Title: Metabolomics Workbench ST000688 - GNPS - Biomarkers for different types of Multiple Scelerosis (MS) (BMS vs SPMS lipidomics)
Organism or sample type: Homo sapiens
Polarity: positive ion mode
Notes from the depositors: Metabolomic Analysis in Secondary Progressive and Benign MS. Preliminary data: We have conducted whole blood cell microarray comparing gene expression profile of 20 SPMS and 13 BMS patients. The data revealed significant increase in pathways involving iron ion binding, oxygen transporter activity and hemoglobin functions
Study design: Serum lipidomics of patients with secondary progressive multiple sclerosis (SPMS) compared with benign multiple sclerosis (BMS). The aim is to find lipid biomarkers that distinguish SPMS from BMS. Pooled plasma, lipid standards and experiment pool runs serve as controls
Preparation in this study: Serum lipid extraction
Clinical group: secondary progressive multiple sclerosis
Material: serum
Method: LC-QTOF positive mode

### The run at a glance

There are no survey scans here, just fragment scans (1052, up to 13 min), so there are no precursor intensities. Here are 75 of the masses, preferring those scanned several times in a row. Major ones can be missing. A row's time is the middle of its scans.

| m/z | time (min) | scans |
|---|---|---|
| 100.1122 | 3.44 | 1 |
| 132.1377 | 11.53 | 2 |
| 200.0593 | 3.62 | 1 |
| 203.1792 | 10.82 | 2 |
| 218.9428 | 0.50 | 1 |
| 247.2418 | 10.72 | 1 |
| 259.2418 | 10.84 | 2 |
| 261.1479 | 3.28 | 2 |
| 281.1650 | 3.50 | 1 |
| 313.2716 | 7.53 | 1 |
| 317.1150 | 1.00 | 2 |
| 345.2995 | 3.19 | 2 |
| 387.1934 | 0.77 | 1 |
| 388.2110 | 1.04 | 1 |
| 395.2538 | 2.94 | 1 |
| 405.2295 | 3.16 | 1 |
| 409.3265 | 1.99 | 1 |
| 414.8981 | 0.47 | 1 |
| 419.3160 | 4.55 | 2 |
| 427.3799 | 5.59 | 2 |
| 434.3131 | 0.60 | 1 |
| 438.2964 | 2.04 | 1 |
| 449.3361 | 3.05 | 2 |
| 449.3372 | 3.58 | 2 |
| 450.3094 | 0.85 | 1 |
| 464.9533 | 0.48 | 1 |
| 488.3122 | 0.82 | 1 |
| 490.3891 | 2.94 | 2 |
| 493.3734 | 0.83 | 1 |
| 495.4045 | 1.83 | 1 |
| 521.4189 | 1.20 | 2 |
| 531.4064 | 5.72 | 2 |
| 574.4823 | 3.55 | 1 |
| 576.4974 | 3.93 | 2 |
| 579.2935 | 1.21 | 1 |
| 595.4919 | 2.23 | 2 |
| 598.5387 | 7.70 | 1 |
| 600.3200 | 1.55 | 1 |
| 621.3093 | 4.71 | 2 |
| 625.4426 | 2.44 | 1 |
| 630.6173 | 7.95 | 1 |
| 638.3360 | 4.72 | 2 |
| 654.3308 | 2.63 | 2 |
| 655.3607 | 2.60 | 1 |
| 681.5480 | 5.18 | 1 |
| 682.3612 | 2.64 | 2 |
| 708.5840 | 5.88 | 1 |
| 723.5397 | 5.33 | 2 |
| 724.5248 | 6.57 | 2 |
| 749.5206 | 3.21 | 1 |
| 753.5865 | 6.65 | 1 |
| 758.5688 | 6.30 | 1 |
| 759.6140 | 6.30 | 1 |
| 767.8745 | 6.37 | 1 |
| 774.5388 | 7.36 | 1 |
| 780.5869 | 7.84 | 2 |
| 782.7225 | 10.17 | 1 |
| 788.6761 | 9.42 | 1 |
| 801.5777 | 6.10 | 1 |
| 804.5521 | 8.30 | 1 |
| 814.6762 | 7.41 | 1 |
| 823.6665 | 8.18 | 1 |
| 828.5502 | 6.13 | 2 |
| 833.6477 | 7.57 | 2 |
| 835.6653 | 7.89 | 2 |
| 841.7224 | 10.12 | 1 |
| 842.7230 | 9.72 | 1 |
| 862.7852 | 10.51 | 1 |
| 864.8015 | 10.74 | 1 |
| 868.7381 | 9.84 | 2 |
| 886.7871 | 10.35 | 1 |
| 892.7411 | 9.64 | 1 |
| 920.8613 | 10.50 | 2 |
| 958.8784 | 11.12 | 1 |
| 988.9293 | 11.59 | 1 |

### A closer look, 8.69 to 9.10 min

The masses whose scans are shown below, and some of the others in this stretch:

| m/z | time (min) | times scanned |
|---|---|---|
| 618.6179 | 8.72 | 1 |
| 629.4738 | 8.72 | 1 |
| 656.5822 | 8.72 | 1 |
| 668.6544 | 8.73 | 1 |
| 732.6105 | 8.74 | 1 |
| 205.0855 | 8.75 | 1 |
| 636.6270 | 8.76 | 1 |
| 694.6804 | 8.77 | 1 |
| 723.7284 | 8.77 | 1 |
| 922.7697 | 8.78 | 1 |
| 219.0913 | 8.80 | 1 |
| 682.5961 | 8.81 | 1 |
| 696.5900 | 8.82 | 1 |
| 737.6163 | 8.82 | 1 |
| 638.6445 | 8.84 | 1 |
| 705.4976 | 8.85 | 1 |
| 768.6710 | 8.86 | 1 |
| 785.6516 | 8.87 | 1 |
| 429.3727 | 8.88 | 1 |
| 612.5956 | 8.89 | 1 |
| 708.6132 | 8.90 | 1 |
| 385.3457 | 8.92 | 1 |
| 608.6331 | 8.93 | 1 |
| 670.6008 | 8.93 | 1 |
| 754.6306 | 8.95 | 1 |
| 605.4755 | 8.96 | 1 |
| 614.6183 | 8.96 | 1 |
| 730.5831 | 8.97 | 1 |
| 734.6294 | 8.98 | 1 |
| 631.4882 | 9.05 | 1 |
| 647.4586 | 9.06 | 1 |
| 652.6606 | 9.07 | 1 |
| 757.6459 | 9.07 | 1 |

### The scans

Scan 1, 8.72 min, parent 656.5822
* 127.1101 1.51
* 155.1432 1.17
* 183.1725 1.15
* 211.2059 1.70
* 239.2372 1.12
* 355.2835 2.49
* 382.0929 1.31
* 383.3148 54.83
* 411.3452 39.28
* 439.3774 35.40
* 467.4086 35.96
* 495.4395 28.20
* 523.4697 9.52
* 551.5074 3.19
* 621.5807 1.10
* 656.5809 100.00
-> [M+NH4]+ of TG 36:0, C39H74O6 (rule-based lipid annotation).
Peak formulas, by exact mass: 355.2835: C21H39O4+; 383.3148: C23H43O4+; 411.3452: C25H47O4+; 439.3774: C27H51O4+; 467.4086: C29H55O4+ loss of C10H23NO2; 495.4395: C31H59O4+ loss of C8H19NO2; 523.4697: C33H63O4+ loss of C6H15NO2; 656.5809: precursor

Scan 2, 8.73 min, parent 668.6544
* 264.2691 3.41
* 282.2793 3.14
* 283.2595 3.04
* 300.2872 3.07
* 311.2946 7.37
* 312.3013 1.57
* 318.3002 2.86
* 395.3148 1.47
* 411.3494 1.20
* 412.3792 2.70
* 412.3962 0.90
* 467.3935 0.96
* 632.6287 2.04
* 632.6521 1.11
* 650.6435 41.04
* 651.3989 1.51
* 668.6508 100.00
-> C42H86NO4+; most likely C42H85NO4 as [M+H]+. No structure assigned. Likely class: Sphingolipids.
Peak formulas, by exact mass: 264.2691: C18H34N+; 282.2793: C18H36NO+; 300.2872: C18H38NO2+; 311.2946: C20H39O2+; 318.3002: C18H40NO3+; 412.3792: C25H50NO3+; 632.6287: C42H82NO2+ loss of 2 H2O; 650.6435: C42H84NO3+ loss of H2O; 668.6508: precursor

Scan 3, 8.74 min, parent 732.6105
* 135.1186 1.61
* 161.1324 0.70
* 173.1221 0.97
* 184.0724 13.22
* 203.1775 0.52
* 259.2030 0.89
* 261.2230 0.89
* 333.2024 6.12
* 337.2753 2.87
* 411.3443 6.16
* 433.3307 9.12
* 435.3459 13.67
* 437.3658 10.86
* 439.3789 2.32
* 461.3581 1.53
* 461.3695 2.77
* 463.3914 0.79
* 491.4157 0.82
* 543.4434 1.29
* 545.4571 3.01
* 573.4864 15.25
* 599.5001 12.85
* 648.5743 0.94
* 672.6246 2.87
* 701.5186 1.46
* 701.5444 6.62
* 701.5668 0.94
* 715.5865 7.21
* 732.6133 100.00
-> triacylglycerol; TG 42:4; C45H78O6; [M+NH4]+.
Peak formulas, by exact mass: 161.1324: C12H17+; 261.2230: C18H29O+; 337.2753: C21H37O3+; 411.3443: C25H47O4+; 433.3307: C27H45O4+; 435.3459: C27H47O4+; 439.3789: C27H51O4+; 543.4434: C35H59O4+ loss of C10H23NO2; 545.4571: C35H61O4+ loss of C10H21NO2; 573.4864: C37H65O4+ loss of C8H17NO2; 599.5001: C39H67O4+ loss of C6H15NO2; 648.5743: C44H74NO2+; 701.5668: C44H77O6+ loss of CH5N; 715.5865: C45H79O6+ loss of NH3; 732.6133: precursor

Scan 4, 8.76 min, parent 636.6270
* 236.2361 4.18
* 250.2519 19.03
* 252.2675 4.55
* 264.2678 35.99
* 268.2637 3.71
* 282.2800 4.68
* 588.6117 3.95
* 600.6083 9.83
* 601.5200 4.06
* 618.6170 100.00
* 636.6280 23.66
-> Cer 41:1;O2, C41H81NO3, [M+H]+; ceramide by its class-specific fragments.
Peak formulas, by exact mass: 236.2361: C16H30N+; 250.2519: C17H32N+; 252.2675: C17H34N+; 264.2678: C18H34N+; 282.2800: C18H36NO+; 600.6083: C41H78NO+ loss of 2 H2O; 618.6170: C41H80NO2+ loss of H2O; 636.6280: precursor

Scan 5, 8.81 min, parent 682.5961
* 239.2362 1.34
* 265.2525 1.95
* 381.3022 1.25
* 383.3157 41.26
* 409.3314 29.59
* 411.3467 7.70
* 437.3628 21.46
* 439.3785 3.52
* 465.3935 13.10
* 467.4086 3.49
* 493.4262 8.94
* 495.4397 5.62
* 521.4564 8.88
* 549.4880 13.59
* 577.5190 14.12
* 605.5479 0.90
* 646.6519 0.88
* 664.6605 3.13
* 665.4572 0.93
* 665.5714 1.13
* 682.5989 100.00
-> [M+NH4]+ of TG 38:1, C41H76O6 (rule-based lipid annotation).
Peak formulas, by exact mass: 265.2525: C18H33O+; 383.3157: C23H43O4+; 409.3314: C25H45O4+; 411.3467: C25H47O4+; 437.3628: C27H49O4+; 439.3785: C27H51O4+; 465.3935: C29H53O4+; 467.4086: C29H55O4+; 493.4262: C31H57O4+ loss of C10H23NO2; 495.4397: C31H59O4+ loss of C10H21NO2; 521.4564: C33H61O4+ loss of C8H19NO2; 549.4880: C35H65O4+ loss of C6H15NO2; 577.5190: C37H69O4+ loss of C4H11NO2; 682.5989: precursor

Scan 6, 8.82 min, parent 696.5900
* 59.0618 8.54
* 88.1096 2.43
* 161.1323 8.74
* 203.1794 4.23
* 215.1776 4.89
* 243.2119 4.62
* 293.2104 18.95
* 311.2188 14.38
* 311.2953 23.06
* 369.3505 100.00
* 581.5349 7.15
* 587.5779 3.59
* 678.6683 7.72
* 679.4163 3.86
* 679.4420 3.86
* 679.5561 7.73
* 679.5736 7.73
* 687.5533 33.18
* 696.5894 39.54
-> C45H78NO4+; most likely C45H74O4 as [M+NH4]+. No structure assigned. Likely class: Steroids and steroid derivatives.
Peak formulas, by exact mass: 161.1323: C12H17+; 203.1794: C15H23+; 215.1776: C16H23+; 243.2119: C18H27+; 293.2104: C18H29O3+; 311.2188: C18H31O4+; 311.2953: C20H39O2+; 369.3505: C27H45+; 696.5894: precursor

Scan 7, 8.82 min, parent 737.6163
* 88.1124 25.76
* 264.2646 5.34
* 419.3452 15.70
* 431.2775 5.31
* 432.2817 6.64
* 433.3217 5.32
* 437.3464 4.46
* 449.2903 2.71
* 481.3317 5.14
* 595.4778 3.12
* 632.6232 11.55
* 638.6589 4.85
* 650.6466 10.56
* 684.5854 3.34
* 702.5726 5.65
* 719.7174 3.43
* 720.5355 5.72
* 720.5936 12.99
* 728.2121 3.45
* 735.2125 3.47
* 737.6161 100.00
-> Best ion formula, uncertain: C47H81N2O4+. This ion alone may not settle the call.

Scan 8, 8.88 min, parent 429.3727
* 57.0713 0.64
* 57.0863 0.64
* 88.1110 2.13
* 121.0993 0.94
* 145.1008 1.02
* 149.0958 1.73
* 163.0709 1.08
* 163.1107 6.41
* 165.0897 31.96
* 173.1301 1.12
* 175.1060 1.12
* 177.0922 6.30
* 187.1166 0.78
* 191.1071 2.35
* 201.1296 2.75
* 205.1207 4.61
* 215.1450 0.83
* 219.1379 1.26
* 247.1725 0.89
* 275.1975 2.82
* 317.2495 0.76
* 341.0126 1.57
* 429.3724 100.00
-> Composition C29H49O2+; not identified further. Likely class: Prenol lipids.
Peak formulas, by exact mass: 149.0958: C10H13O+; 163.1107: C11H15O+; 165.0897: C10H13O2+; 177.0922: C11H13O2+; 191.1071: C12H15O2+; 205.1207: C13H17O2+; 429.3724: precursor
Candidates, with the chance of each: Cc1c(C)c2c(c(C)c1O)C=CC(C)(CCCC(C)CCCC(C)CCCC(C)C)O2 as [M+H]+ 0.12; Tocopherylquinone, CC1=C(C)C(=O)C(CCC(C)(O)CCCC(C)CCCC(C)CCCC(C)C)=C(C)C1=O as [M+H-H2O]+ 0.09; Cc1c(C)c2c(c(C)c1O)CCC(C)(CCCC(C)CCCC(C)CCCC(C)(C)O)O2 as [M+H-H2O]+ 0.04; 13-hydroxy-alpha-tocopherol, Cc1c(C)c2c(c(C)c1O)CCC(C)(CCCC(C)CCCC(C)CCCC(C)CO)O2 as [M+H-H2O]+ 0.03; none of these 0.72

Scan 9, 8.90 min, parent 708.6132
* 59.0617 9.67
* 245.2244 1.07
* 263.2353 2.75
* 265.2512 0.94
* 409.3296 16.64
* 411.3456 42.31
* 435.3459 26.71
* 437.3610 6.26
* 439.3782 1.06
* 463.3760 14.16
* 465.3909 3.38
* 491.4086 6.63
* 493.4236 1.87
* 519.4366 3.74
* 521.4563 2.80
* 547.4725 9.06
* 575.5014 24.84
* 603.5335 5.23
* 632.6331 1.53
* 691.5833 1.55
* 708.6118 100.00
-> triacylglycerol; TG 40:2; C43H78O6; [M+NH4]+.
Peak formulas, by exact mass: 263.2353: C18H31O+; 409.3296: C25H45O4+; 411.3456: C25H47O4+; 435.3459: C27H47O4+; 437.3610: C27H49O4+; 463.3760: C29H51O4+; 465.3909: C29H53O4+; 491.4086: C31H55O4+; 493.4236: C31H57O4+; 519.4366: C33H59O4+ loss of C10H23NO2; 521.4563: C33H61O4+ loss of C10H21NO2; 547.4725: C35H63O4+ loss of C8H19NO2; 575.5014: C37H67O4+ loss of C6H15NO2; 603.5335: C39H71O4+ loss of C4H11NO2; 708.6118: precursor

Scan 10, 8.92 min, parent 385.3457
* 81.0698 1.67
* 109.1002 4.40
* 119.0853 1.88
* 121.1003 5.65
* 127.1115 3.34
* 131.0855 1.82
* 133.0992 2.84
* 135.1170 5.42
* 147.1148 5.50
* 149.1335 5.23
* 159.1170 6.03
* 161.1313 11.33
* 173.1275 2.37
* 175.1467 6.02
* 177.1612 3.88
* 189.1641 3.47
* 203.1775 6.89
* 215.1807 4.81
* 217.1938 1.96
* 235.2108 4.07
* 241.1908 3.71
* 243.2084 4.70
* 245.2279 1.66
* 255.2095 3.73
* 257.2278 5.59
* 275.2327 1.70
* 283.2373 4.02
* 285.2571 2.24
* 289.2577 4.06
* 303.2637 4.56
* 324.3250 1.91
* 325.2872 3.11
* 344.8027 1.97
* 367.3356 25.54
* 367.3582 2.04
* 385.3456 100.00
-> Composition C27H45O+; not identified further.
Peak formulas, by exact mass: 81.0698: C6H9+; 109.1002: C8H13+; 119.0853: C9H11+; 121.1003: C9H13+; 127.1115: C8H15O+; 131.0855: C10H11+; 135.1170: C10H15+; 149.1335: C11H17+; 159.1170: C12H15+; 161.1313: C12H17+; 175.1467: C13H19+; 189.1641: C14H21+ loss of C13H24O; 215.1807: C16H23+ loss of C11H22O; 217.1938: C16H25+ loss of C11H20O; 245.2279: C18H29+ loss of C9H16O; 255.2095: C19H27+ loss of C8H18O; 257.2278: C19H29+ loss of C8H16O; 285.2571: C21H33+ loss of C6H12O; 325.2872: C24H37+ loss of C3H8O; 367.3356: C27H43+ loss of H2O; 385.3456: precursor
Candidates, with the chance of each: CC(CO)CCCC(C)C1CCC2C3=CC=C4CCCCC4(C)C3CCC21C as [M+H]+ 0.24; CC(C)C(=O)CCC(C)C1CCC2C3CCC4CC=CCC4(C)C3CCC12C as [M+H]+ 0.13; 26-hydroxycholesterol, CC(CO)CCCC(C)C1CCC2C3CC=C4CC(O)CCC4(C)C3CCC12C as [M+H-H2O]+ 0.08; none of these 0.55

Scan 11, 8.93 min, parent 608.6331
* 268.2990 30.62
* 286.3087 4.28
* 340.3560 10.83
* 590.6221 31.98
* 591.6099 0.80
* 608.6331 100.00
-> C40H82NO2+; most likely C40H81NO2 as [M+H]+. No structure assigned. Likely class: Fatty Acyls.
Peak formulas, by exact mass: 268.2990: C18H38N+; 286.3087: C18H40NO+; 340.3560: C22H46NO+; 590.6221: C40H80NO+ loss of H2O; 608.6331: precursor

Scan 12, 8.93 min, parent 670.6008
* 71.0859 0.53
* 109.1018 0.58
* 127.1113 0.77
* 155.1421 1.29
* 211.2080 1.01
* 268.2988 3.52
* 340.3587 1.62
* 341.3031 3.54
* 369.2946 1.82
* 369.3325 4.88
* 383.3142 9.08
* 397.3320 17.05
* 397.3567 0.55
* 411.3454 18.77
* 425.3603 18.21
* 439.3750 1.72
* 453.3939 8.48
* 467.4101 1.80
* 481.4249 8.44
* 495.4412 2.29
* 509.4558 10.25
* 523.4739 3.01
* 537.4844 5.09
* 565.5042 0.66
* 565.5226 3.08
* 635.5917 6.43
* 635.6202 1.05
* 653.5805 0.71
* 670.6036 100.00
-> Level 3: TG 37:0 | C40H76O6 | [M+NH4]+.
Peak formulas, by exact mass: 127.1113: C8H15O+; 155.1421: C10H19O+; 268.2988: C18H38N+; 340.3587: C22H46NO+; 341.3031: C21H41O3+; 383.3142: C23H43O4+; 397.3320: C24H45O4+; 411.3454: C25H47O4+; 425.3603: C26H49O4+; 439.3750: C27H51O4+; 453.3939: C28H53O4+; 467.4101: C29H55O4+; 481.4249: C30H57O4+ loss of C10H23NO2; 495.4412: C31H59O4+ loss of C9H21NO2; 509.4558: C32H61O4+ loss of C8H19NO2; 523.4739: C33H63O4+ loss of C7H17NO2; 537.4844: C34H65O4+ loss of C6H15NO2; 670.6036: precursor

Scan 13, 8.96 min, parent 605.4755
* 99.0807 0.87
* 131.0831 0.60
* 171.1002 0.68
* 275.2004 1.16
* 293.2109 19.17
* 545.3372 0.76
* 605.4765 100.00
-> Best ion formula, uncertain: C37H65O6+.
Peak formulas, by exact mass: 99.0807: C6H11O+; 275.2004: C18H27O2+; 293.2109: C18H29O3+; 605.4765: precursor

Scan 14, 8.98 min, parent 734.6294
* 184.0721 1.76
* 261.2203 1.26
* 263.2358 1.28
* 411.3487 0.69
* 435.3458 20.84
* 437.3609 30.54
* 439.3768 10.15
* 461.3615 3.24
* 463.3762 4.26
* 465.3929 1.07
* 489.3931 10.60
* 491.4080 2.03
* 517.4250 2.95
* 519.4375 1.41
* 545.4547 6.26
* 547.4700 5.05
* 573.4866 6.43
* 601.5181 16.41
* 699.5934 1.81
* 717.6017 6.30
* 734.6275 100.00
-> Level 3: TG 42:3 | C45H80O6 | [M+NH4]+. Only the total of carbons and double bonds is known.
Peak formulas, by exact mass: 261.2203: C18H29O+; 263.2358: C18H31O+; 435.3458: C27H47O4+; 437.3609: C27H49O4+; 439.3768: C27H51O4+; 461.3615: C29H49O4+; 463.3762: C29H51O4+; 489.3931: C31H53O4+; 491.4080: C31H55O4+; 517.4250: C33H57O4+; 519.4375: C33H59O4+; 545.4547: C35H61O4+ loss of C10H23NO2; 547.4700: C35H63O4+ loss of C10H21NO2; 573.4866: C37H65O4+ loss of C8H19NO2; 601.5181: C39H69O4+ loss of C6H15NO2; 699.5934: C45H79O5+ loss of H2O + NH3; 717.6017: C45H81O6+ loss of NH3; 734.6275: precursor

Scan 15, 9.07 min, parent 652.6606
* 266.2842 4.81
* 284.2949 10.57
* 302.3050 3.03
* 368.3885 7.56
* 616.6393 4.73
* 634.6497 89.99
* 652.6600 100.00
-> [M+H]+ of Cer 42:0;O2, C42H85NO3; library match, given at the level the spectrum supports.
Peak formulas, by exact mass: 266.2842: C18H36N+; 284.2949: C18H38NO+; 302.3050: C18H40NO2+; 368.3885: C24H50NO+; 616.6393: C42H82NO+ loss of 2 H2O; 634.6497: C42H84NO2+ loss of H2O; 652.6600: precursor

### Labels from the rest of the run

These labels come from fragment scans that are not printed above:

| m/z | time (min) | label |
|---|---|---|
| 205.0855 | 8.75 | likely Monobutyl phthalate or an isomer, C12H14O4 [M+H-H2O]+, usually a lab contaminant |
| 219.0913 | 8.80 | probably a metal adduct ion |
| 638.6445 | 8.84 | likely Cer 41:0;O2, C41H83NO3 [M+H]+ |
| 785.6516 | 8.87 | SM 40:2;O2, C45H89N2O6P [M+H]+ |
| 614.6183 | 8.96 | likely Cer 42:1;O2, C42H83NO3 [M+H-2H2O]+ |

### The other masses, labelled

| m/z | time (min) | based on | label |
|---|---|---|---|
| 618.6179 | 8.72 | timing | probably [M+H-H2O]+ of the molecule that gives 636.6270 (Cer 41:1;O2) |
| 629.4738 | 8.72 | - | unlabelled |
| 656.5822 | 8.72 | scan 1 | TG 36:0, C39H74O6 [M+NH4]+ |
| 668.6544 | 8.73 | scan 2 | probably C42H85NO4 [M+H]+ |
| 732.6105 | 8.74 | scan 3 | TG 42:4, C45H78O6 [M+NH4]+ |
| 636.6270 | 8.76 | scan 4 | Cer 41:1;O2, C41H81NO3 [M+H]+ |
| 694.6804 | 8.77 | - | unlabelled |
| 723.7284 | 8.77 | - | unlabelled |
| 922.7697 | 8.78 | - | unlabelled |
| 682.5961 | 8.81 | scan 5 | TG 38:1, C41H76O6 [M+NH4]+ |
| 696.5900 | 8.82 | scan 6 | probably C45H74O4 [M+NH4]+ |
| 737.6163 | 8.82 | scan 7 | tentatively C47H81N2O4+ |
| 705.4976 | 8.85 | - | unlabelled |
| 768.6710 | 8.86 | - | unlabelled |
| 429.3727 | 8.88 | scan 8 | C29H49O2+ |
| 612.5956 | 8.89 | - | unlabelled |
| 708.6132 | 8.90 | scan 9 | TG 40:2, C43H78O6 [M+NH4]+ |
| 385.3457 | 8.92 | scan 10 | C27H45O+ |
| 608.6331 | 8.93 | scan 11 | probably C40H81NO2 [M+H]+ |
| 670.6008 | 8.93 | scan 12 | TG 37:0, C40H76O6 [M+NH4]+ |
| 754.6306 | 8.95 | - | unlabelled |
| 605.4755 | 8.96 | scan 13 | tentatively C37H65O6+ |
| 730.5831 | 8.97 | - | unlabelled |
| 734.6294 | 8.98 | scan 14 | TG 42:3, C45H80O6 [M+NH4]+ |
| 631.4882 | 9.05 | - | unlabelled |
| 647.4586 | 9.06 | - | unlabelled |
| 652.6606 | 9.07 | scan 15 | putatively Cer 42:0;O2, C42H85NO3 [M+H]+ |
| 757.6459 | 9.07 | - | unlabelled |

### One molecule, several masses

- At 8.76 min, 2 masses probably come from one molecule, Cer 41:1;O2 (C41H81NO3): 636.6270 [M+H]+ and 618.6179 [M+H-H2O]+.